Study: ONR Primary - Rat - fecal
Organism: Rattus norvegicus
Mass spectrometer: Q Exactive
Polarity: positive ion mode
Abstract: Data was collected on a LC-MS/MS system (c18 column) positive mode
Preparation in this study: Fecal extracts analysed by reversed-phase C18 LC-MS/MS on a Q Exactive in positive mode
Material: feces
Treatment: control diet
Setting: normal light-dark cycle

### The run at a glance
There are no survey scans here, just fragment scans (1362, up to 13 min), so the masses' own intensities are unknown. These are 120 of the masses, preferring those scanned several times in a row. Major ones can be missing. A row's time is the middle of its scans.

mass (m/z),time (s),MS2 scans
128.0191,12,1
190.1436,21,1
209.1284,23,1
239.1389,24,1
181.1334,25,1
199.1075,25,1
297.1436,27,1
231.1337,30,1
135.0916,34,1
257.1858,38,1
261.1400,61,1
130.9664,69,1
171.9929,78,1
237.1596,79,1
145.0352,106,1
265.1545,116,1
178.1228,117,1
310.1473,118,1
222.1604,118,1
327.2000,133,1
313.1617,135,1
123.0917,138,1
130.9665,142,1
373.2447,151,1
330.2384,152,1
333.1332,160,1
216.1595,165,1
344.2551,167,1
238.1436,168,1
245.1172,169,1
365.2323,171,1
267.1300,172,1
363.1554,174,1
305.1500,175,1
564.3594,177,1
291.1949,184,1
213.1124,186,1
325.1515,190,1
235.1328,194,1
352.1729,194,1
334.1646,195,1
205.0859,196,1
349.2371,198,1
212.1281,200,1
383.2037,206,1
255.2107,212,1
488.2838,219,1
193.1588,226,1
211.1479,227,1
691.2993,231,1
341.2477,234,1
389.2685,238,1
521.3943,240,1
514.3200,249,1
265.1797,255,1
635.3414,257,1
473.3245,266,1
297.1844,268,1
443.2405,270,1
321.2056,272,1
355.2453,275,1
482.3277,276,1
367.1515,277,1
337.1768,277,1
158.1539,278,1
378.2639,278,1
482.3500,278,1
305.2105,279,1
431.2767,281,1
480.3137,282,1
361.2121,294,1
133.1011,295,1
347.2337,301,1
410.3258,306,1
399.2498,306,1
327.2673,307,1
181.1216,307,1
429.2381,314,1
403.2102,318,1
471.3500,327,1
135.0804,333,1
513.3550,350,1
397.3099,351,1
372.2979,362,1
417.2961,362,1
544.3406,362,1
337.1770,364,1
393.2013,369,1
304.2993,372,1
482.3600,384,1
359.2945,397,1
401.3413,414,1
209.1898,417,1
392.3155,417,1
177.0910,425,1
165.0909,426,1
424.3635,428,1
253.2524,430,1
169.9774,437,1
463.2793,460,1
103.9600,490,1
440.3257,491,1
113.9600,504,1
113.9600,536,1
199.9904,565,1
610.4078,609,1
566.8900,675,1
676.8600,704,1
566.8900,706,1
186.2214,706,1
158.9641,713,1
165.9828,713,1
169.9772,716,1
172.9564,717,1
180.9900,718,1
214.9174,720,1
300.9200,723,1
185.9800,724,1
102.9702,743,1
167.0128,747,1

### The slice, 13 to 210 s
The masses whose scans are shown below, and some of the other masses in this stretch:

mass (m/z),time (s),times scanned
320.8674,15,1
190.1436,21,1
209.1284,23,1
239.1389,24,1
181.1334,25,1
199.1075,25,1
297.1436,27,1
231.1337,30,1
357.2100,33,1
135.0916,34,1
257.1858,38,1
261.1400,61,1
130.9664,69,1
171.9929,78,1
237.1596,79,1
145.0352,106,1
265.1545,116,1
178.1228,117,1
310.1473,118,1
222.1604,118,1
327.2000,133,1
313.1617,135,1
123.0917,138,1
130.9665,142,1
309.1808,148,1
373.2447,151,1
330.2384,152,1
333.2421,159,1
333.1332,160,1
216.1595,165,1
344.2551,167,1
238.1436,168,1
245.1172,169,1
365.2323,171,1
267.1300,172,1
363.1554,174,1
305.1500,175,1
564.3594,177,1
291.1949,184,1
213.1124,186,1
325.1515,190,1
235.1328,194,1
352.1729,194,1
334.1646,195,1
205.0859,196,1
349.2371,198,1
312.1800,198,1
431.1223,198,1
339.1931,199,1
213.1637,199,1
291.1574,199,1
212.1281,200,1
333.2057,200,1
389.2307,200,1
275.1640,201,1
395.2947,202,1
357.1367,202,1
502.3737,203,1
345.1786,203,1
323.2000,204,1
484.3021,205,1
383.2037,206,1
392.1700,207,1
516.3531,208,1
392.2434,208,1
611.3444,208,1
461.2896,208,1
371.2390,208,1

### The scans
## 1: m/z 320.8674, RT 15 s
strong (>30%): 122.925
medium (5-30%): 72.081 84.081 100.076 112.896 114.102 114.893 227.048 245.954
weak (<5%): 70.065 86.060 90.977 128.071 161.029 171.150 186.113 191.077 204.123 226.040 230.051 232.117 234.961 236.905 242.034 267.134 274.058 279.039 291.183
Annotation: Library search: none. No formula scored well. Fragments with one fitting formula: 114.102 C5H12N3+, 100.076 C5H10NO+, 84.081 C5H10N+, 72.081 C4H10N+.

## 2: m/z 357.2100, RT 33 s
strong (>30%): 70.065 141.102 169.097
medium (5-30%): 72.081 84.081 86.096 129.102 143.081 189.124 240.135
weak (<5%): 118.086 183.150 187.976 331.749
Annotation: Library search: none. No formula scored well. Fragments with one fitting formula: 143.081 C6H11N2O2+, 141.102 C7H13N2O+, 129.102 C6H13N2O+, 86.096 C5H12N+, 84.081 C5H10N+, 72.081 C4H10N+, 70.065 C4H8N+.

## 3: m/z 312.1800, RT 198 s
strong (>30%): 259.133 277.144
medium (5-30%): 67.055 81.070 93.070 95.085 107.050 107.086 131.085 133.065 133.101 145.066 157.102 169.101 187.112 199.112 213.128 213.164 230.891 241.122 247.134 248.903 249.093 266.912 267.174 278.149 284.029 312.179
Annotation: Tentative composition C16H26NO5+. Estimated probability 0.54.
Peaks:
67.055: C5H7+
81.070: C6H9+
93.070: C7H9+
95.085: C7H11+
107.050: C7H7O+
107.086: C8H11+
131.085: C10H11+
133.065: C9H9O+
133.101: C10H13+
145.066: C10H9O+
157.102: C12H13+
169.101: C13H13+
187.112: C13H15O+
199.112: C14H15O+
213.128: C15H17O+
241.122: C16H17O2+
247.134: C15H19O3+
259.133: C16H19O3+
277.144: C16H21O4+
312.179: C16H26NO5+ (precursor)

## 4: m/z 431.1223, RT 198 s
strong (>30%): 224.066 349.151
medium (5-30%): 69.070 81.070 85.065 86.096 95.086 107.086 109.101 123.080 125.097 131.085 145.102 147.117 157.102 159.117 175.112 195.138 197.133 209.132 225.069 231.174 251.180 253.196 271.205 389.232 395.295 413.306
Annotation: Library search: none. No formula scored well. Fragments with one fitting formula: 159.117 C12H15+, 157.102 C12H13+, 147.117 C11H15+, 145.102 C11H13+, 131.085 C10H11+, 125.097 C8H13O+, 123.080 C8H11O+, 109.101 C8H13+, 107.086 C8H11+, 95.086 C7H11+, 86.096 C5H12N+, 85.065 C5H9O+, 81.070 C6H9+, 69.070 C5H9+.

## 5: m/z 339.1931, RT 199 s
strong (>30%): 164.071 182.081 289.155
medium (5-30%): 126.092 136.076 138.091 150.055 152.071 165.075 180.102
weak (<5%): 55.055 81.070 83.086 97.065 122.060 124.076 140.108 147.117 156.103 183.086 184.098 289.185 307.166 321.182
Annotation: Ion formula C20H28NaO3+; adduct and structure open. Another ion of the same compound would help confirm this. Some main peaks are unassigned, so the spectrum may be mixed.

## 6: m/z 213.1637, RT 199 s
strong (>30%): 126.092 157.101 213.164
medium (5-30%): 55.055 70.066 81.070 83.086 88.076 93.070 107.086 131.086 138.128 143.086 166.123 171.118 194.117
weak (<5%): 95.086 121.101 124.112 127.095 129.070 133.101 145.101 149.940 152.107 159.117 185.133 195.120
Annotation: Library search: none. No formula scored well. Precursor loses C3H6 to 171.118, C4H8 to 157.101. Fragments with one fitting formula: 171.118 C13H15+, 159.117 C12H15+, 157.101 C12H13+, 145.101 C11H13+, 143.086 C11H11+, 133.101 C10H13+, 131.086 C10H11+, 129.070 C10H9+, 121.101 C9H13+, 107.086 C8H11+, 93.070 C7H9+, 83.086 C6H11+, 81.070 C6H9+, 55.055 C4H7+.

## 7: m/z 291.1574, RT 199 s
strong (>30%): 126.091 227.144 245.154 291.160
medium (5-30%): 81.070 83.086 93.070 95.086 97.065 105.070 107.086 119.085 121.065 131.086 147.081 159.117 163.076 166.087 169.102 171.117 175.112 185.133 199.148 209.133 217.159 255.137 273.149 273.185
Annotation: Tentative composition C17H23O4+. Estimated probability 0.80.
Peaks:
81.070: C6H9+
83.086: C6H11+
93.070: C7H9+
95.086: C7H11+
97.065: C6H9O+
105.070: C8H9+
107.086: C8H11+
119.085: C9H11+
121.065: C8H9O+
131.086: C10H11+
147.081: C10H11O+
159.117: C12H15+
163.076: C10H11O2+
169.102: C13H13+
171.117: C13H15+
175.112: C12H15O+
185.133: C14H17+
199.148: C15H19+
209.133: C16H17+
217.159: C15H21O+
227.144: C16H19O+
245.154: C16H21O2+
255.137: C17H19O2+
273.149: C17H21O3+
291.160: C17H23O4+ (precursor)

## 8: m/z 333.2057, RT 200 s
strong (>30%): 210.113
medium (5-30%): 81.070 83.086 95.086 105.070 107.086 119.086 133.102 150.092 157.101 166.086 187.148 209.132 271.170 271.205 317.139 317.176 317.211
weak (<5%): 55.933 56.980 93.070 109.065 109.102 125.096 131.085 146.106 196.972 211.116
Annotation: Tentative composition C20H29O4+. Some main peaks are unassigned, so the spectrum may be mixed.

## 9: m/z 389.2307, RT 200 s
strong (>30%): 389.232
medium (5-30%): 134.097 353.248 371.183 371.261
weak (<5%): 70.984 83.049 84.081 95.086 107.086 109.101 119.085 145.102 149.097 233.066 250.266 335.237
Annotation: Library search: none. No formula scored well. Fragments with one fitting formula: 145.102 C11H13+, 134.097 C9H12N+, 119.085 C9H11+, 109.101 C8H13+, 107.086 C8H11+, 95.086 C7H11+, 84.081 C5H10N+, 83.049 C5H7O+.

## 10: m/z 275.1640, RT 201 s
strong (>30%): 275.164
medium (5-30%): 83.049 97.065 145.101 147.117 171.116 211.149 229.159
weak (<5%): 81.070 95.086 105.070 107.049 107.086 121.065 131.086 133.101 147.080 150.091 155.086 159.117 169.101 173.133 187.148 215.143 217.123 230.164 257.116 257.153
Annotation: Tentatively CC12CCCC3(OC1=O)C2CC=C1CC(=O)CCC13C or a related isomer (C17H22O3, [M+H]+). Estimated probability 0.51.
Peaks:
81.070: C6H9+
83.049: C5H7O+
95.086: C7H11+
97.065: C6H9O+
105.070: C8H9+
107.049: C7H7O+
107.086: C8H11+
121.065: C8H9O+
131.086: C10H11+
133.101: C10H13+
145.101: C11H13+
147.080: C10H11O+
147.117: C11H15+
155.086: C12H11+
159.117: C12H15+
169.101: C13H13+
171.116: C13H15+
173.133: C13H17+
187.148: C14H19+
211.149: C16H19+
215.143: C15H19O+
217.123: C14H17O2+
229.159: C16H21O+
257.153: C17H21O2+
275.164: C17H23O3+ (precursor)
Chance of each structure for C17H22O3 [M+H]+:
CC12CCCC3(OC1=O)C2CC=C1CC(=O)CCC13C (0.15)
CC1(C(=O)O)CCCC2(C)C3=CC(=O)CCC3=CCC12 (0.07)
CC12CCC(=O)C=C1CCC1C2=CCCC1(C)C(=O)O (0.06)
CC1C(=O)CCC2(C)C1=CCC1(C(=O)O)CCCC=C21 (0.05)
other (0.67)

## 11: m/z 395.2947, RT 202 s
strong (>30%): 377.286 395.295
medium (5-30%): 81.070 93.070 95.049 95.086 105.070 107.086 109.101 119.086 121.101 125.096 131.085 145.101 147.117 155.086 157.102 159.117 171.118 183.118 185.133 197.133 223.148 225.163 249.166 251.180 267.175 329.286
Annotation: Ion formula C27H39O2+; adduct and structure open. Estimated probability 0.99. Likely class: Steroids and steroid derivatives.
Peaks:
81.070: C6H9+
93.070: C7H9+
95.049: C6H7O+
95.086: C7H11+
105.070: C8H9+
107.086: C8H11+
109.101: C8H13+
119.086: C9H11+
121.101: C9H13+
125.096: C8H13O+
131.085: C10H11+
145.101: C11H13+
147.117: C11H15+
155.086: C12H11+
157.102: C12H13+
159.117: C12H15+
171.118: C13H15+
183.118: C14H15+
185.133: C14H17+
197.133: C15H17+
223.148: C17H19+
225.163: C17H21+
251.180: C19H23+
267.175: C19H23O+
395.295: C27H39O2+ (precursor)

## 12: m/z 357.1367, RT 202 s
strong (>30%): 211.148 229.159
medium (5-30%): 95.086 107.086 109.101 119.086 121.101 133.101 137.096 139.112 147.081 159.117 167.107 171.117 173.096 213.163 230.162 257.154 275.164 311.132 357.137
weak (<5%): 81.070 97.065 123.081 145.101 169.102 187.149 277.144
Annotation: Likely formula C17H24O6S ([M+H]+, ion C17H25O6S+). Estimated probability 0.72.
Peaks:
95.086: C7H11+
97.065: C6H9O+
107.086: C8H11+
109.101: C8H13+
119.086: C9H11+
121.101: C9H13+
133.101: C10H13+
137.096: C9H13O+
139.112: C9H15O+
147.081: C10H11O+
159.117: C12H15+
167.107: C10H15O2+
171.117: C13H15+
173.096: C12H13O+
187.149: C14H19+
211.148: C16H19+
213.163: C16H21+
229.159: C16H21O+
257.154: C17H21O2+
275.164: C17H23O3+
311.132: C16H23O4S+
357.137: C17H25O6S+ (precursor)

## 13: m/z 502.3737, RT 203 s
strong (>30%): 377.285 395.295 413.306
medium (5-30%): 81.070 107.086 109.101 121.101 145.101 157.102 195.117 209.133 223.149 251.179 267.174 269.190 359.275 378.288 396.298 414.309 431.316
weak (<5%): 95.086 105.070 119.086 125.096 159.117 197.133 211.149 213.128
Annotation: Likely formula C27H48O7 ([M+NH4]+, ion C27H52NO7+). Some main peaks are unassigned, so the spectrum may be mixed.

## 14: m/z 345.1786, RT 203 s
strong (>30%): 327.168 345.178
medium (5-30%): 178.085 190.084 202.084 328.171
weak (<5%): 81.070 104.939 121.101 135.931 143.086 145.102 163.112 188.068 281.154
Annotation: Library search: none. Formula candidates: C17H26N2NaO4+, score 0.18. Precursor loses H2O to 327.168.

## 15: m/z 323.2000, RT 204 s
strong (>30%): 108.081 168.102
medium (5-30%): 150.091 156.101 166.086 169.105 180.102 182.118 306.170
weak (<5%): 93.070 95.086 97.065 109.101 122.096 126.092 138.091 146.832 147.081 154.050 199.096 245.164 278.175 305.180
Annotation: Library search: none. No formula scored well. Fragments with one fitting formula: 108.081 C7H10N+.

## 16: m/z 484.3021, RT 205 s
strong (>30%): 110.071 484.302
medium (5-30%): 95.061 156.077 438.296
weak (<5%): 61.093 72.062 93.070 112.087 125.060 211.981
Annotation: Likely formula C24H41N3O7 ([M+H]+, ion C24H42N3O7+). Estimated probability 0.82. Likely class: Carboxylic acids and derivatives.
Peaks:
93.070: C7H9+
95.061: C5H7N2+
110.071: C5H8N3+
112.087: C5H10N3+
125.060: C7H9O2+
156.077: C6H10N3O2+
438.296: C23H40N3O5+
484.302: C24H42N3O7+ (precursor)
Chance of each structure for C24H41N3O7 [M+H]+:
CC(CCCCCCCCCC(=O)NC(Cc1cnc[nH]1)C(=O)O)OC1OC(C)C(O)CC1O (in silico) (0.11)
other (0.89)

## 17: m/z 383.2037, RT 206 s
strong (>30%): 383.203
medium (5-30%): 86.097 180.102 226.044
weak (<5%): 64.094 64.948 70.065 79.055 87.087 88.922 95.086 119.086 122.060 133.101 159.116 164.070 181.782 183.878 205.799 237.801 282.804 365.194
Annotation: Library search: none. No formula scored well. Precursor loses H2O to 365.194. Fragments with one fitting formula: 133.101 C10H13+, 122.060 C7H8NO+, 119.086 C9H11+, 95.086 C7H11+, 86.097 C5H12N+, 79.055 C6H7+, 70.065 C4H8N+.

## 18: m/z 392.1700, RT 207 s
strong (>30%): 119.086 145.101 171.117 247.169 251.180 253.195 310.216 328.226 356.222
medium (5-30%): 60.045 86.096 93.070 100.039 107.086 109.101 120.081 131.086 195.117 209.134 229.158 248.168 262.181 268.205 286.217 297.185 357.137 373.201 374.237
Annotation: Tentative composition C20H26NO7+. A better scan would help confirm this. Estimated probability 0.69.
Peaks:
60.045: C2H6NO+
86.096: C5H12N+
93.070: C7H9+
100.039: C4H6NO2+
107.086: C8H11+
109.101: C8H13+
119.086: C9H11+
120.081: C8H10N+
131.086: C10H11+
145.101: C11H13+
171.117: C13H15+
195.117: C15H15+
209.134: C16H17+
247.169: C16H23O2+
251.180: C19H23+
262.181: C16H24NO2+

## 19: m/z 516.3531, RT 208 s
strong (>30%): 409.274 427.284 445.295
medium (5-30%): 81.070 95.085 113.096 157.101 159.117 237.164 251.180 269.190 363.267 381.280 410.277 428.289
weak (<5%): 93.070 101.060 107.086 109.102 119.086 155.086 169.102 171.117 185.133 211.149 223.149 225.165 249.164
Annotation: Likely formula C27H46O8 ([M+NH4]+, ion C27H50NO8+). Estimated probability 0.87.
Peaks:
81.070: C6H9+
95.085: C7H11+
107.086: C8H11+
113.096: C7H13O+
157.101: C12H13+
159.117: C12H15+
169.102: C13H13+
185.133: C14H17+
223.149: C17H19+
237.164: C18H21+
251.180: C19H23+
269.190: C19H25O+
381.280: C26H37O2+
427.284: C27H39O4+
445.295: C27H41O5+

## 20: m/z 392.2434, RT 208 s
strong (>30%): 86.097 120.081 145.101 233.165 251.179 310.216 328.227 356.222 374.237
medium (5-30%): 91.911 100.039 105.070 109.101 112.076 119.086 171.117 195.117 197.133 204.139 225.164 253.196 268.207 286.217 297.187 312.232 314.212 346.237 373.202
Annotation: Tentative composition C22H34NO5+. Estimated probability 0.70.
Peaks:
86.097: C5H12N+
100.039: C4H6NO2+
105.070: C8H9+
109.101: C8H13+
112.076: C6H10NO+
119.086: C9H11+
120.081: C8H10N+
145.101: C11H13+
171.117: C13H15+
195.117: C15H15+
197.133: C15H17+
204.139: C13H18NO+
225.164: C17H21+
253.196: C19H25+
268.207: C19H26N+
286.217: C19H28NO+
310.216: C21H28NO+
312.232: C21H30NO+
314.212: C20H28NO2+
328.227: C21H30NO2+
356.222: C22H30NO3+

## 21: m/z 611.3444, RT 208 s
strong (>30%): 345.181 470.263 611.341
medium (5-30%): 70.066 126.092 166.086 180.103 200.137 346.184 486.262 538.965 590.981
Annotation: Likely formula C33H46N4O7 ([M+H]+, ion C33H47N4O7+). Estimated probability 0.87.
Peaks:
70.066: C4H8N+
126.092: C7H12NO+
166.086: C9H12NO2+
180.103: C10H14NO2+
345.181: C19H25N2O4+
486.262: C28H38O7+•
611.341: C33H47N4O7+ (precursor)
Chance of each structure for C33H46N4O7 [M+H]+:
CCC1C(C=C2NC(Cc3[nH]c(CC4NC(=O)C(C(C)O)=C4C)c(C)c3CCC(=O)O)=C(CCC(=O)O)C2C)NC(=O)C1C (0.09)
CCC1C(CC2=NC(Cc3[nH]c(CC4NC(=O)C(CCO)=C4C)c(C)c3CCC(=O)O)C(CCC(=O)O)=C2C)NC(=O)C1C (in silico) (0.07)
CCC1=C(C)C(Cc2[nH]c(Cc3[nH]c(CC4NC(=O)C(C)C4CCO)c(C)c3CCC(=O)O)c(CCC(=O)O)c2C)NC1=O (in silico) (0.04)
other (0.80)

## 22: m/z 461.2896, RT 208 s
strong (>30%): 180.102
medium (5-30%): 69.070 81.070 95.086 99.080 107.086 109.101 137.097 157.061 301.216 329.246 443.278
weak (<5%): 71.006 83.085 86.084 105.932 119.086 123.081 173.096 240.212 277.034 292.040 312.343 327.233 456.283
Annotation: Tentative composition C27H41O6+. Some main peaks are unassigned, so the spectrum may be mixed.

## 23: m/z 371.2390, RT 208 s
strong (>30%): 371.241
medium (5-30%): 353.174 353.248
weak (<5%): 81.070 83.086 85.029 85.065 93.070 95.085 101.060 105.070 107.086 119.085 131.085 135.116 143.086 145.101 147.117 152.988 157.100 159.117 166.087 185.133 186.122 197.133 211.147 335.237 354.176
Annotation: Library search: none. No formula scored well. Fragments with one fitting formula: 166.087 C9H12NO2+, 159.117 C12H15+, 147.117 C11H15+, 143.086 C11H11+, 131.085 C10H11+, 119.085 C9H11+, 107.086 C8H11+, 105.070 C8H9+, 101.060 C5H9O2+, 95.085 C7H11+, 93.070 C7H9+, 85.065 C5H9O+, 83.086 C6H11+, 81.070 C6H9+.

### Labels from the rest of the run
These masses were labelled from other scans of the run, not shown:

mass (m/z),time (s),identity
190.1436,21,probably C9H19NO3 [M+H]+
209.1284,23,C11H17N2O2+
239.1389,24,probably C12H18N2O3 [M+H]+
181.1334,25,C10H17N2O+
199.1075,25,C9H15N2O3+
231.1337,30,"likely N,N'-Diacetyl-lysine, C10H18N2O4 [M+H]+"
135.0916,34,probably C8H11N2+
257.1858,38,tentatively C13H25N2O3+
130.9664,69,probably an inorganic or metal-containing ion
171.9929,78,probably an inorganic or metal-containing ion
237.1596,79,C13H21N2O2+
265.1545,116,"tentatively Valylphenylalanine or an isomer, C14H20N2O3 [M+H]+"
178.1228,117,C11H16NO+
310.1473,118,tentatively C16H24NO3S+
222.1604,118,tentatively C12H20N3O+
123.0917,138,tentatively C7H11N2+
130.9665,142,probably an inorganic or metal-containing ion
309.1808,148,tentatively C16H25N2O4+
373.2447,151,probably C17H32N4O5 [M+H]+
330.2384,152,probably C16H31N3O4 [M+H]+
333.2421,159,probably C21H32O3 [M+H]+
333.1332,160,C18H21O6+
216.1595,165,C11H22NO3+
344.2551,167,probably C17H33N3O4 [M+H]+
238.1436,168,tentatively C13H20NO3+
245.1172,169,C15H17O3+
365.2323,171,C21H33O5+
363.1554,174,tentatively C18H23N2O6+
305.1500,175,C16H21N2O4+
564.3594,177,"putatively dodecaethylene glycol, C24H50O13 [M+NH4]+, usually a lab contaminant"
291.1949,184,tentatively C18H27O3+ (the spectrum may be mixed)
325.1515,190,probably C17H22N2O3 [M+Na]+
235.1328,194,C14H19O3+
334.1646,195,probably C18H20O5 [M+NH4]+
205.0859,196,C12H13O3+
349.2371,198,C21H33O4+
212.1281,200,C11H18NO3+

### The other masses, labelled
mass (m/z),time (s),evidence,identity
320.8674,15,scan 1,no label
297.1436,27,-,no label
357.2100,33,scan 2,no label
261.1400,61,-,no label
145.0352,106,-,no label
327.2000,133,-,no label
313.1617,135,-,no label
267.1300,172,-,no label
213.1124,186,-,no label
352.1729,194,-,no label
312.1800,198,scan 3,tentatively C16H26NO5+
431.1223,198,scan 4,no label
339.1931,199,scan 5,probably C20H28NaO3+ (the spectrum may be mixed)
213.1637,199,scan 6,no label
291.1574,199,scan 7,tentatively C17H23O4+
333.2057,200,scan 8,tentatively C20H29O4+ (the spectrum may be mixed)
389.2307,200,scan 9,no label
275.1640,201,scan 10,"tentatively CC12CCCC3(OC1=O)C2CC=C1CC(=O)CCC13C or an isomer, C17H22O3 [M+H]+"
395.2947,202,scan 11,C27H39O2+
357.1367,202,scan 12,probably C17H24O6S [M+H]+
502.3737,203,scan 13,probably C27H48O7 [M+NH4]+ (the spectrum may be mixed)
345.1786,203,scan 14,no label
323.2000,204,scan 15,no label
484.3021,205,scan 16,probably C24H41N3O7 [M+H]+
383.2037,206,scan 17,no label
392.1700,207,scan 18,tentatively C20H26NO7+
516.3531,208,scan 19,probably C27H46O8 [M+NH4]+
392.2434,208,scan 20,tentatively C22H34NO5+
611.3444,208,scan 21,probably C33H46N4O7 [M+H]+
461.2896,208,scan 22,tentatively C27H41O6+ (the spectrum may be mixed)
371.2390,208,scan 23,no label